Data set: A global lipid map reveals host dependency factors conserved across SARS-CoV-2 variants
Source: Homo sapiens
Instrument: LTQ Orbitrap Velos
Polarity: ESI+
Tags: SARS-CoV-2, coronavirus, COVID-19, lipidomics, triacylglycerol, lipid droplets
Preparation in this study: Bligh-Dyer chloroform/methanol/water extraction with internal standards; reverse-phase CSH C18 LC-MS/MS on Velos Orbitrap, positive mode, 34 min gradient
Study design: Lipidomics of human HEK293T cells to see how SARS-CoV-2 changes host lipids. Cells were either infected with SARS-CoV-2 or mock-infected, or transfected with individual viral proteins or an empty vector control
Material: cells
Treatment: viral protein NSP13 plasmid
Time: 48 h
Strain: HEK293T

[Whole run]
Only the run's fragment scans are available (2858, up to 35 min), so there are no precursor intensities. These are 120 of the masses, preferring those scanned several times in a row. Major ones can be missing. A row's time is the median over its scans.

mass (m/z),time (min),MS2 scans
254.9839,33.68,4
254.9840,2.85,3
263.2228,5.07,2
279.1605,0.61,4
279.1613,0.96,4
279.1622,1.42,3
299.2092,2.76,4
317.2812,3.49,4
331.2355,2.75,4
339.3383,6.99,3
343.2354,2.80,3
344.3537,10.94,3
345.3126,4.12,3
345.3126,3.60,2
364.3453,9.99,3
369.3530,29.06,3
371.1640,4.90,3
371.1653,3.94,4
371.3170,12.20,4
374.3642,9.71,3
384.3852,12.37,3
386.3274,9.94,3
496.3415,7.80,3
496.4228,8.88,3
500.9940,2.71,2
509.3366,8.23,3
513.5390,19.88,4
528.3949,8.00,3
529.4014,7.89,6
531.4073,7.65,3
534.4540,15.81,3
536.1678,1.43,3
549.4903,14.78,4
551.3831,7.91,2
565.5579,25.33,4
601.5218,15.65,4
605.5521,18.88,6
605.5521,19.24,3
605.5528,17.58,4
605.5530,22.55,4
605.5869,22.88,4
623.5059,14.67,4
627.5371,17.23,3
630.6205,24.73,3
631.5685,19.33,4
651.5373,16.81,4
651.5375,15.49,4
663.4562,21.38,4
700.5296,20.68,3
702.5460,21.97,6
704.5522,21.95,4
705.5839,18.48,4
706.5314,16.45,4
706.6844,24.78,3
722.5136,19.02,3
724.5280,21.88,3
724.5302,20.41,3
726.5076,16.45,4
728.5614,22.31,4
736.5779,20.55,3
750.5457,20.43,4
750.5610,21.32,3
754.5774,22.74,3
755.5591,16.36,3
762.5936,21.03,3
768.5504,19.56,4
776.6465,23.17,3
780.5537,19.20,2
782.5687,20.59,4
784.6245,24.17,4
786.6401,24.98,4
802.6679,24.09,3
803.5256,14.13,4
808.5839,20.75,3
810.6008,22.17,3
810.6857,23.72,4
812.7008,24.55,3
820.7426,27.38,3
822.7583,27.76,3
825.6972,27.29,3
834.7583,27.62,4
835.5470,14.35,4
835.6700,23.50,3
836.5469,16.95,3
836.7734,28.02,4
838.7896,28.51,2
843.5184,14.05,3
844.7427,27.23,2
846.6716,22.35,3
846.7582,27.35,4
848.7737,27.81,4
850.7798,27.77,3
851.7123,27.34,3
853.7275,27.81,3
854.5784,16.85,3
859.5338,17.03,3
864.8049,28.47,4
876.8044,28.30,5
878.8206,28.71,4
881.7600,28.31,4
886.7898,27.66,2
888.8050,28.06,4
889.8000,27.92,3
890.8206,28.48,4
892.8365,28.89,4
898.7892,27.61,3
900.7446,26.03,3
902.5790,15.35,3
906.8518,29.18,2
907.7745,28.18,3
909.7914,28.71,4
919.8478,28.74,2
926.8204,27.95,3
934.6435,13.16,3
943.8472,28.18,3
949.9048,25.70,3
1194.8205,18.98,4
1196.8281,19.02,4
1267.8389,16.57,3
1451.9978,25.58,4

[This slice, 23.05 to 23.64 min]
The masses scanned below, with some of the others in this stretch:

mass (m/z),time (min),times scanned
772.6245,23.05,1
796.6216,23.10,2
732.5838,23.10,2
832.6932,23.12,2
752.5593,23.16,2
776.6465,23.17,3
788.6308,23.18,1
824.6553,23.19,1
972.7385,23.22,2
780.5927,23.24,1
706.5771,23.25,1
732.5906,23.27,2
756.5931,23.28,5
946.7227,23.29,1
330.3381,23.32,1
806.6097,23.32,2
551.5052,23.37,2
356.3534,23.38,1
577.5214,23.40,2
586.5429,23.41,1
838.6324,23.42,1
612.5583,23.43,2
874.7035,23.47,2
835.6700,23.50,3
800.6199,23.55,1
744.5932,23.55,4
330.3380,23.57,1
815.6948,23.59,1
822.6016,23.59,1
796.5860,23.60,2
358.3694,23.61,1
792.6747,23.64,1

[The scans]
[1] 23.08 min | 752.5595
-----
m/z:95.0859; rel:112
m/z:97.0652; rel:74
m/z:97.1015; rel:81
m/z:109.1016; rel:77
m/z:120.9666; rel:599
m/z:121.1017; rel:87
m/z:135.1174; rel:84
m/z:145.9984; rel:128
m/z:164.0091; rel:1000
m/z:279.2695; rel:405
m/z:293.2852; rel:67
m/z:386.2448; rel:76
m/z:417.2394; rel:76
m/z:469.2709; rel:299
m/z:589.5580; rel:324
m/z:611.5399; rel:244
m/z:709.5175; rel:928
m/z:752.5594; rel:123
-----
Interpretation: Ion C41H80NNaO7P+, likely [M+Na]+ of C41H80NO7P; structure open. Confidence 0.85. Class: Glycerophospholipids. A better scan would help confirm this.
Peak formulas, by exact mass: 752.5594 precursor; 709.5175 C39H75NaO7P+; 611.5399 C39H72NaO3+; 589.5580 C39H73O3+; 469.2709 C23H43NaO6P+; 417.2394 C19H39NaO6P+; 386.2448 C18H38NNaO4P+; 293.2852 C20H37O+; 279.2695 C19H35O+; 164.0091 C2H8NNaO4P+; 145.9984 C2H6NNaO3P+; 135.1174 C10H15+; 121.1017 C9H13+; 109.1016 C8H13+; 97.1015 C7H13+; 97.0652 C6H9O+; 95.0859 C7H11+

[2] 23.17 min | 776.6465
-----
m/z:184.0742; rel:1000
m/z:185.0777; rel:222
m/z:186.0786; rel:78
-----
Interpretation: Likely the lipid PC O-36:1 (C44H88NO7P, [M+H]+). The selected precursor is its M+2 isotope peak. Confidence 0.77.

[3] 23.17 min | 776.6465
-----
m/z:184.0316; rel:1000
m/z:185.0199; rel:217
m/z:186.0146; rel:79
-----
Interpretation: Tentatively the lipid PC O-36:1 (C44H88NO7P, [M+H]+). The selected precursor is its M+2 isotope peak. Confidence 0.55.

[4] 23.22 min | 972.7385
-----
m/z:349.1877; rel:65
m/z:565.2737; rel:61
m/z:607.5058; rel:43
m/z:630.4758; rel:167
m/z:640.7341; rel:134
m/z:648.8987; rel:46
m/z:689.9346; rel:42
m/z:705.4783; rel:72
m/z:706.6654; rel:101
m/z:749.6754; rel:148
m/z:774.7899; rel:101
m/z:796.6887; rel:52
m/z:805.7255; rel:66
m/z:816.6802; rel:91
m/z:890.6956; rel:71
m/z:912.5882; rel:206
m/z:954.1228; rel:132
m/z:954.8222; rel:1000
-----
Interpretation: Ion formula probably C54H102NO13+. A better scan would help confirm this.

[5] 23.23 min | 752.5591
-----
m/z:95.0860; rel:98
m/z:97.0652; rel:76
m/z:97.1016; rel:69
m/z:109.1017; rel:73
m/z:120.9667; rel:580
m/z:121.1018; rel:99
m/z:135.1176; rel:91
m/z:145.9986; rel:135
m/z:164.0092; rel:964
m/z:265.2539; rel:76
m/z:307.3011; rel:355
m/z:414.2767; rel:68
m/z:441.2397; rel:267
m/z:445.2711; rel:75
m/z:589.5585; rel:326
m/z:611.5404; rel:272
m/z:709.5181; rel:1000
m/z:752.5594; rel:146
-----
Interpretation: Ion C41H80NNaO7P+, likely [M+Na]+ of C41H80NO7P; structure open. A better scan would help confirm this. Confidence 0.84.
Peak formulas, by exact mass: 752.5594 precursor; 709.5181 C39H75NaO7P+; 611.5404 C39H72NaO3+; 589.5585 C39H73O3+; 445.2711 C21H43NaO6P+; 441.2397 C21H39NaO6P+; 414.2767 C20H42NNaO4P+; 307.3011 C21H39O+; 265.2539 C18H33O+; 164.0092 C2H8NNaO4P+; 145.9986 C2H6NNaO3P+; 135.1176 C10H15+; 121.1018 C9H13+; 109.1017 C8H13+; 97.1016 C7H13+; 97.0652 C6H9O+; 95.0860 C7H11+

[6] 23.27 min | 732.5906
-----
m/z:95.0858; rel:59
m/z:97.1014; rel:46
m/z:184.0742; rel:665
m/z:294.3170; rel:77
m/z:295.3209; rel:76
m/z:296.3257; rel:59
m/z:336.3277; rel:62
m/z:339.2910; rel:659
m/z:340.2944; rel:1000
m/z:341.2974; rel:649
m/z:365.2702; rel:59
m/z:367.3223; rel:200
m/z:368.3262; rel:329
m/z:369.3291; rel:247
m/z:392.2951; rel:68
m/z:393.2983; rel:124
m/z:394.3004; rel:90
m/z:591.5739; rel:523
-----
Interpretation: Ion formula probably C41H83NO7P+. Confidence 0.81.
Peak formulas, by exact mass: 591.5739 C39H75O3+; 392.2951 C20H43NO4P+; 367.3223 C23H43O3+; 365.2702 C22H37O4+; 339.2910 C21H39O3+; 336.3277 C22H42NO+; 294.3170 C20H40N+; 184.0742 C5H15NO4P+; 97.1014 C7H13+; 95.0858 C7H11+

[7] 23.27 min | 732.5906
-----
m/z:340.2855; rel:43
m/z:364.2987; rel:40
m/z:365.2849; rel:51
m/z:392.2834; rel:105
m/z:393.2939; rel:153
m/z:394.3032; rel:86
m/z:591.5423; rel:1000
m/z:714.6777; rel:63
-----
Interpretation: Ion formula probably C41H83NO7P+. A better scan would help confirm this.

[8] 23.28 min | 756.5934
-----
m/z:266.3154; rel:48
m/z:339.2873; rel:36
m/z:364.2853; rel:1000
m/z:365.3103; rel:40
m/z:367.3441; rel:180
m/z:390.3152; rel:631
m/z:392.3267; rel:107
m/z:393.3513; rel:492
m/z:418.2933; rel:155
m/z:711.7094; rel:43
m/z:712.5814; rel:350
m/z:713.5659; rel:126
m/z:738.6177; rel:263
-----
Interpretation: Tentatively the lipid PE 38:1 (C43H84NO8P, [M+H-H2O]+). Confidence 0.51.
Peak formulas, by exact mass: 393.3513 C22H50O3P+; 390.3152 C21H45NO3P+; 364.2853 C22H38NO3+

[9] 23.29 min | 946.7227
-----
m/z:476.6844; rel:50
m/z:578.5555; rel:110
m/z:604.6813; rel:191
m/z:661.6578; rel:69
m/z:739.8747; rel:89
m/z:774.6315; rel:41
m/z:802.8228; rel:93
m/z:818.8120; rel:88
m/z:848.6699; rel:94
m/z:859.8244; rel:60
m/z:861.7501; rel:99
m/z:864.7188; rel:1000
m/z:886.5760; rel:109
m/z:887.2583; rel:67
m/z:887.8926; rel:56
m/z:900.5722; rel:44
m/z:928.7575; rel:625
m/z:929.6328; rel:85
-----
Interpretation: Ion formula probably C52H100NO13+.

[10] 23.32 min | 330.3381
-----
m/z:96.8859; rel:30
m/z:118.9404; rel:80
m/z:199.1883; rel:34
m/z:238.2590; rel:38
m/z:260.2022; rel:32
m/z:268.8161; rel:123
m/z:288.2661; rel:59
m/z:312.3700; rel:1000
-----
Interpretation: Ion formula probably C20H44NO2+. Much of the strong signal is not assigned to this ion.

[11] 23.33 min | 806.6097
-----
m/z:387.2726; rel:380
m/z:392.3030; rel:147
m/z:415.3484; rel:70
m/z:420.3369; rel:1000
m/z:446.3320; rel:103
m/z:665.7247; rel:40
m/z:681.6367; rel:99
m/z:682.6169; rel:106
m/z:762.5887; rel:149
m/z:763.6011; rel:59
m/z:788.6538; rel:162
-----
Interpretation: Ion formula probably C47H85NO7P+. A better scan would help confirm this. Confidence 0.70.
Peak formulas, by exact mass: 763.6011 C46H84O6P+; 682.6169 C45H80NO3+

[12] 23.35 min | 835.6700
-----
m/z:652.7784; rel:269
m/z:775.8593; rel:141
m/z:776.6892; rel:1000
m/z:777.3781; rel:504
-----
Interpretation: Ion formula probably C47H93N2NaO6P+. A better scan would help confirm this.

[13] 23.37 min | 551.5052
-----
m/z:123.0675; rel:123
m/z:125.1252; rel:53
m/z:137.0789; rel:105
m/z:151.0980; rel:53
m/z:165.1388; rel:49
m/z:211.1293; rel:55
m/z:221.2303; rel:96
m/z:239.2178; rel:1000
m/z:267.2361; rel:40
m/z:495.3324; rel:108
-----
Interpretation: Composition C35H67O4+; not identified further. A better scan would help confirm this. Much of the strong signal is not assigned to this ion.

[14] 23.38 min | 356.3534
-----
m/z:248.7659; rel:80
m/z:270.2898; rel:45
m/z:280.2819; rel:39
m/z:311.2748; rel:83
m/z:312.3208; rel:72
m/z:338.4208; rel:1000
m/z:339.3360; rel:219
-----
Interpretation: Ion formula probably C22H46NO2+. Much of the strong signal is not assigned to this ion.

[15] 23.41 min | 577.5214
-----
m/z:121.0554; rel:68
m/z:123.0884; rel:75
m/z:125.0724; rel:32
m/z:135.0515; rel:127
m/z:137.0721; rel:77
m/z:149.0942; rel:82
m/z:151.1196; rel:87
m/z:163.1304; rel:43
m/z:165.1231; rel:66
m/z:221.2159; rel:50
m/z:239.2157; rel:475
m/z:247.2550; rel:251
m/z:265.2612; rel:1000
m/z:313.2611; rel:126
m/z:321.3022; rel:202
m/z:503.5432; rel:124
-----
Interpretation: Composition C37H69O4+; not identified further. A better scan would help confirm this. Much of the strong signal is not assigned to this ion.

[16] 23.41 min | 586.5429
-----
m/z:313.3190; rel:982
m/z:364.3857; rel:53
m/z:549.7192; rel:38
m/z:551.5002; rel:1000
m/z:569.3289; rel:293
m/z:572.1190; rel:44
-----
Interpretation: Composition C35H72NO5+; not identified further.

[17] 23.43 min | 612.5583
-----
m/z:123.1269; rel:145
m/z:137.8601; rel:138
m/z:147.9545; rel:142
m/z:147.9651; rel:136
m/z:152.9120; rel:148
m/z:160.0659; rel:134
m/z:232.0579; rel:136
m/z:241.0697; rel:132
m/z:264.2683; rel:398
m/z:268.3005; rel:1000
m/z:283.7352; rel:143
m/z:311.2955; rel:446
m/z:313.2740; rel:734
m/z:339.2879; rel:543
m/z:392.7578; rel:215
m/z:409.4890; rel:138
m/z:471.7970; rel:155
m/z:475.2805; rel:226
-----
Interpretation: Composition C37H74NO5+; not identified further.

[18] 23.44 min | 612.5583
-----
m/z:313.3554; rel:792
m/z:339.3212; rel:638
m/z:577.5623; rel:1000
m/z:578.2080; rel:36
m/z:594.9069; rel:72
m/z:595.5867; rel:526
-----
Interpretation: Ion formula probably C37H74NO5+. Much of the strong signal is not assigned to this ion.

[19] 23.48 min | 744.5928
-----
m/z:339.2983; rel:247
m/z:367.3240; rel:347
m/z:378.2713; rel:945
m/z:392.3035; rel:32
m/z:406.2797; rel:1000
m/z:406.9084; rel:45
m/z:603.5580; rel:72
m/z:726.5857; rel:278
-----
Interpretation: Ion formula probably C42H83NO7P+.

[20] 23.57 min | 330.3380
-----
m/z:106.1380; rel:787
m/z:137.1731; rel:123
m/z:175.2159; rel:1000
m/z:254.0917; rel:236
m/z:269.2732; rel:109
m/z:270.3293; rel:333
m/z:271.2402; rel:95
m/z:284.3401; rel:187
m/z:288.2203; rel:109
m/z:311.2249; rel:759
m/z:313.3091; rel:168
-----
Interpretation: Ion C20H44NO2+, likely [M+NH4]+ of C20H40O2; structure open. Much of the strong signal is not assigned to this ion.

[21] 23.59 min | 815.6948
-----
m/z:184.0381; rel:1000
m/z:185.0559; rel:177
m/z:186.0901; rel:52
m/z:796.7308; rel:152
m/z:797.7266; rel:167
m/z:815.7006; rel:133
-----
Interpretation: Tentatively the lipid SM 42:2;O2 (C47H93N2O6P, [M+H]+). The selected precursor is its M+2 isotope peak. Confidence 0.53.

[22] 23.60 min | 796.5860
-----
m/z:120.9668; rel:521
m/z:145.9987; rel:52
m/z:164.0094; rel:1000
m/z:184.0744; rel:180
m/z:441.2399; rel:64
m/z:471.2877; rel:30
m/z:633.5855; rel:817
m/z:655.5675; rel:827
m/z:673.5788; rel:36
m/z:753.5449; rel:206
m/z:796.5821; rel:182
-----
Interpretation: Ion formula probably C43H84NNaO8P+. Confidence 0.71. Class: Glycerophospholipids.
Peak formulas, by exact mass: 796.5821 precursor; 753.5449 C41H79NaO8P+; 655.5675 C41H76NaO4+; 633.5855 C41H77O4+; 441.2399 C21H39NaO6P+; 164.0094 C2H8NNaO4P+; 145.9987 C2H6NNaO3P+

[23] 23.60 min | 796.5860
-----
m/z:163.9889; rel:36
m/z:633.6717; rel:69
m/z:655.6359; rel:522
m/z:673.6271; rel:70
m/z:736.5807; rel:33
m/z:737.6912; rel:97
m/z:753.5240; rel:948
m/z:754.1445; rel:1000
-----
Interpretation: Ion formula probably C43H84NNaO8P+. A better scan would help confirm this. Much of the strong signal is not assigned to this ion.

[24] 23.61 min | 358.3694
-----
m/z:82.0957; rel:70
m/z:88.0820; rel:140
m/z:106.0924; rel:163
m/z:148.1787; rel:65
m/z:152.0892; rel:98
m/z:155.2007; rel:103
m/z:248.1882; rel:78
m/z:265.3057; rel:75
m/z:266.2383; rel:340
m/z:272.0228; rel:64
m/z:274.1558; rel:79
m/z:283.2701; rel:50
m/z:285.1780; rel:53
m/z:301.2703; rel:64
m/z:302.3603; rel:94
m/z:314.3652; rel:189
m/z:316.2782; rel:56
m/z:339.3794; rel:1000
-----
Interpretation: Ion formula probably C22H48NO2+.

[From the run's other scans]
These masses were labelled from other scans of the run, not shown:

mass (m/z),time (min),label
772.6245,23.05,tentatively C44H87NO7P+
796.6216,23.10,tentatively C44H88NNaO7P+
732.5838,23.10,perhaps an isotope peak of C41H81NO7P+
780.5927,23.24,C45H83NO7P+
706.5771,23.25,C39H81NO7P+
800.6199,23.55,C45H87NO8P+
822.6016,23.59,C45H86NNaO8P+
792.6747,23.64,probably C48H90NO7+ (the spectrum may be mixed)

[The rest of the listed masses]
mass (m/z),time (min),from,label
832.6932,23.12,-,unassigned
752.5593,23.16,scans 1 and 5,probably C41H80NO7P [M+Na]+
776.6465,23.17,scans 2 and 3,perhaps an isotope peak of C44H89NO7P+
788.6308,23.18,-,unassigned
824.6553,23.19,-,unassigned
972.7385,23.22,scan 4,tentatively C54H102NO13+
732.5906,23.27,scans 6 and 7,tentatively C41H83NO7P+
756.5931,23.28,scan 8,"tentatively PE 38:1, C43H84NO8P [M+H-H2O]+"
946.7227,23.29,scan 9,tentatively C52H100NO13+
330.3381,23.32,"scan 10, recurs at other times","tentatively C20H44NO2+ (the spectrum may be mixed) (perhaps background, or a peak's tail)"
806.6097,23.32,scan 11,tentatively C47H85NO7P+
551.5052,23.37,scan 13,probably C35H67O4+ (the spectrum may be mixed)
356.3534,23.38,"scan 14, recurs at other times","tentatively C22H46NO2+ (the spectrum may be mixed) (perhaps background, or a peak's tail)"
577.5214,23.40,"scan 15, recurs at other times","probably C37H69O4+ (the spectrum may be mixed) (perhaps background, or a peak's tail)"
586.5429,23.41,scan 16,probably C35H72NO5+
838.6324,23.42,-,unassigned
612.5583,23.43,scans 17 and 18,probably C37H74NO5+
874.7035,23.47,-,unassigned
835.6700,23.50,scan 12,tentatively C47H93N2NaO6P+
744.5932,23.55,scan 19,tentatively C42H83NO7P+
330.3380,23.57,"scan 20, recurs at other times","probably C20H40O2 [M+NH4]+ (the spectrum may be mixed) (perhaps background, or a peak's tail)"
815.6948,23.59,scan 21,perhaps an isotope peak of C47H94N2O6P+
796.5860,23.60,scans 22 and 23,tentatively C43H84NNaO8P+
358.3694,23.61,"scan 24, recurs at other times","tentatively C22H48NO2+ (perhaps background, or a peak's tail)"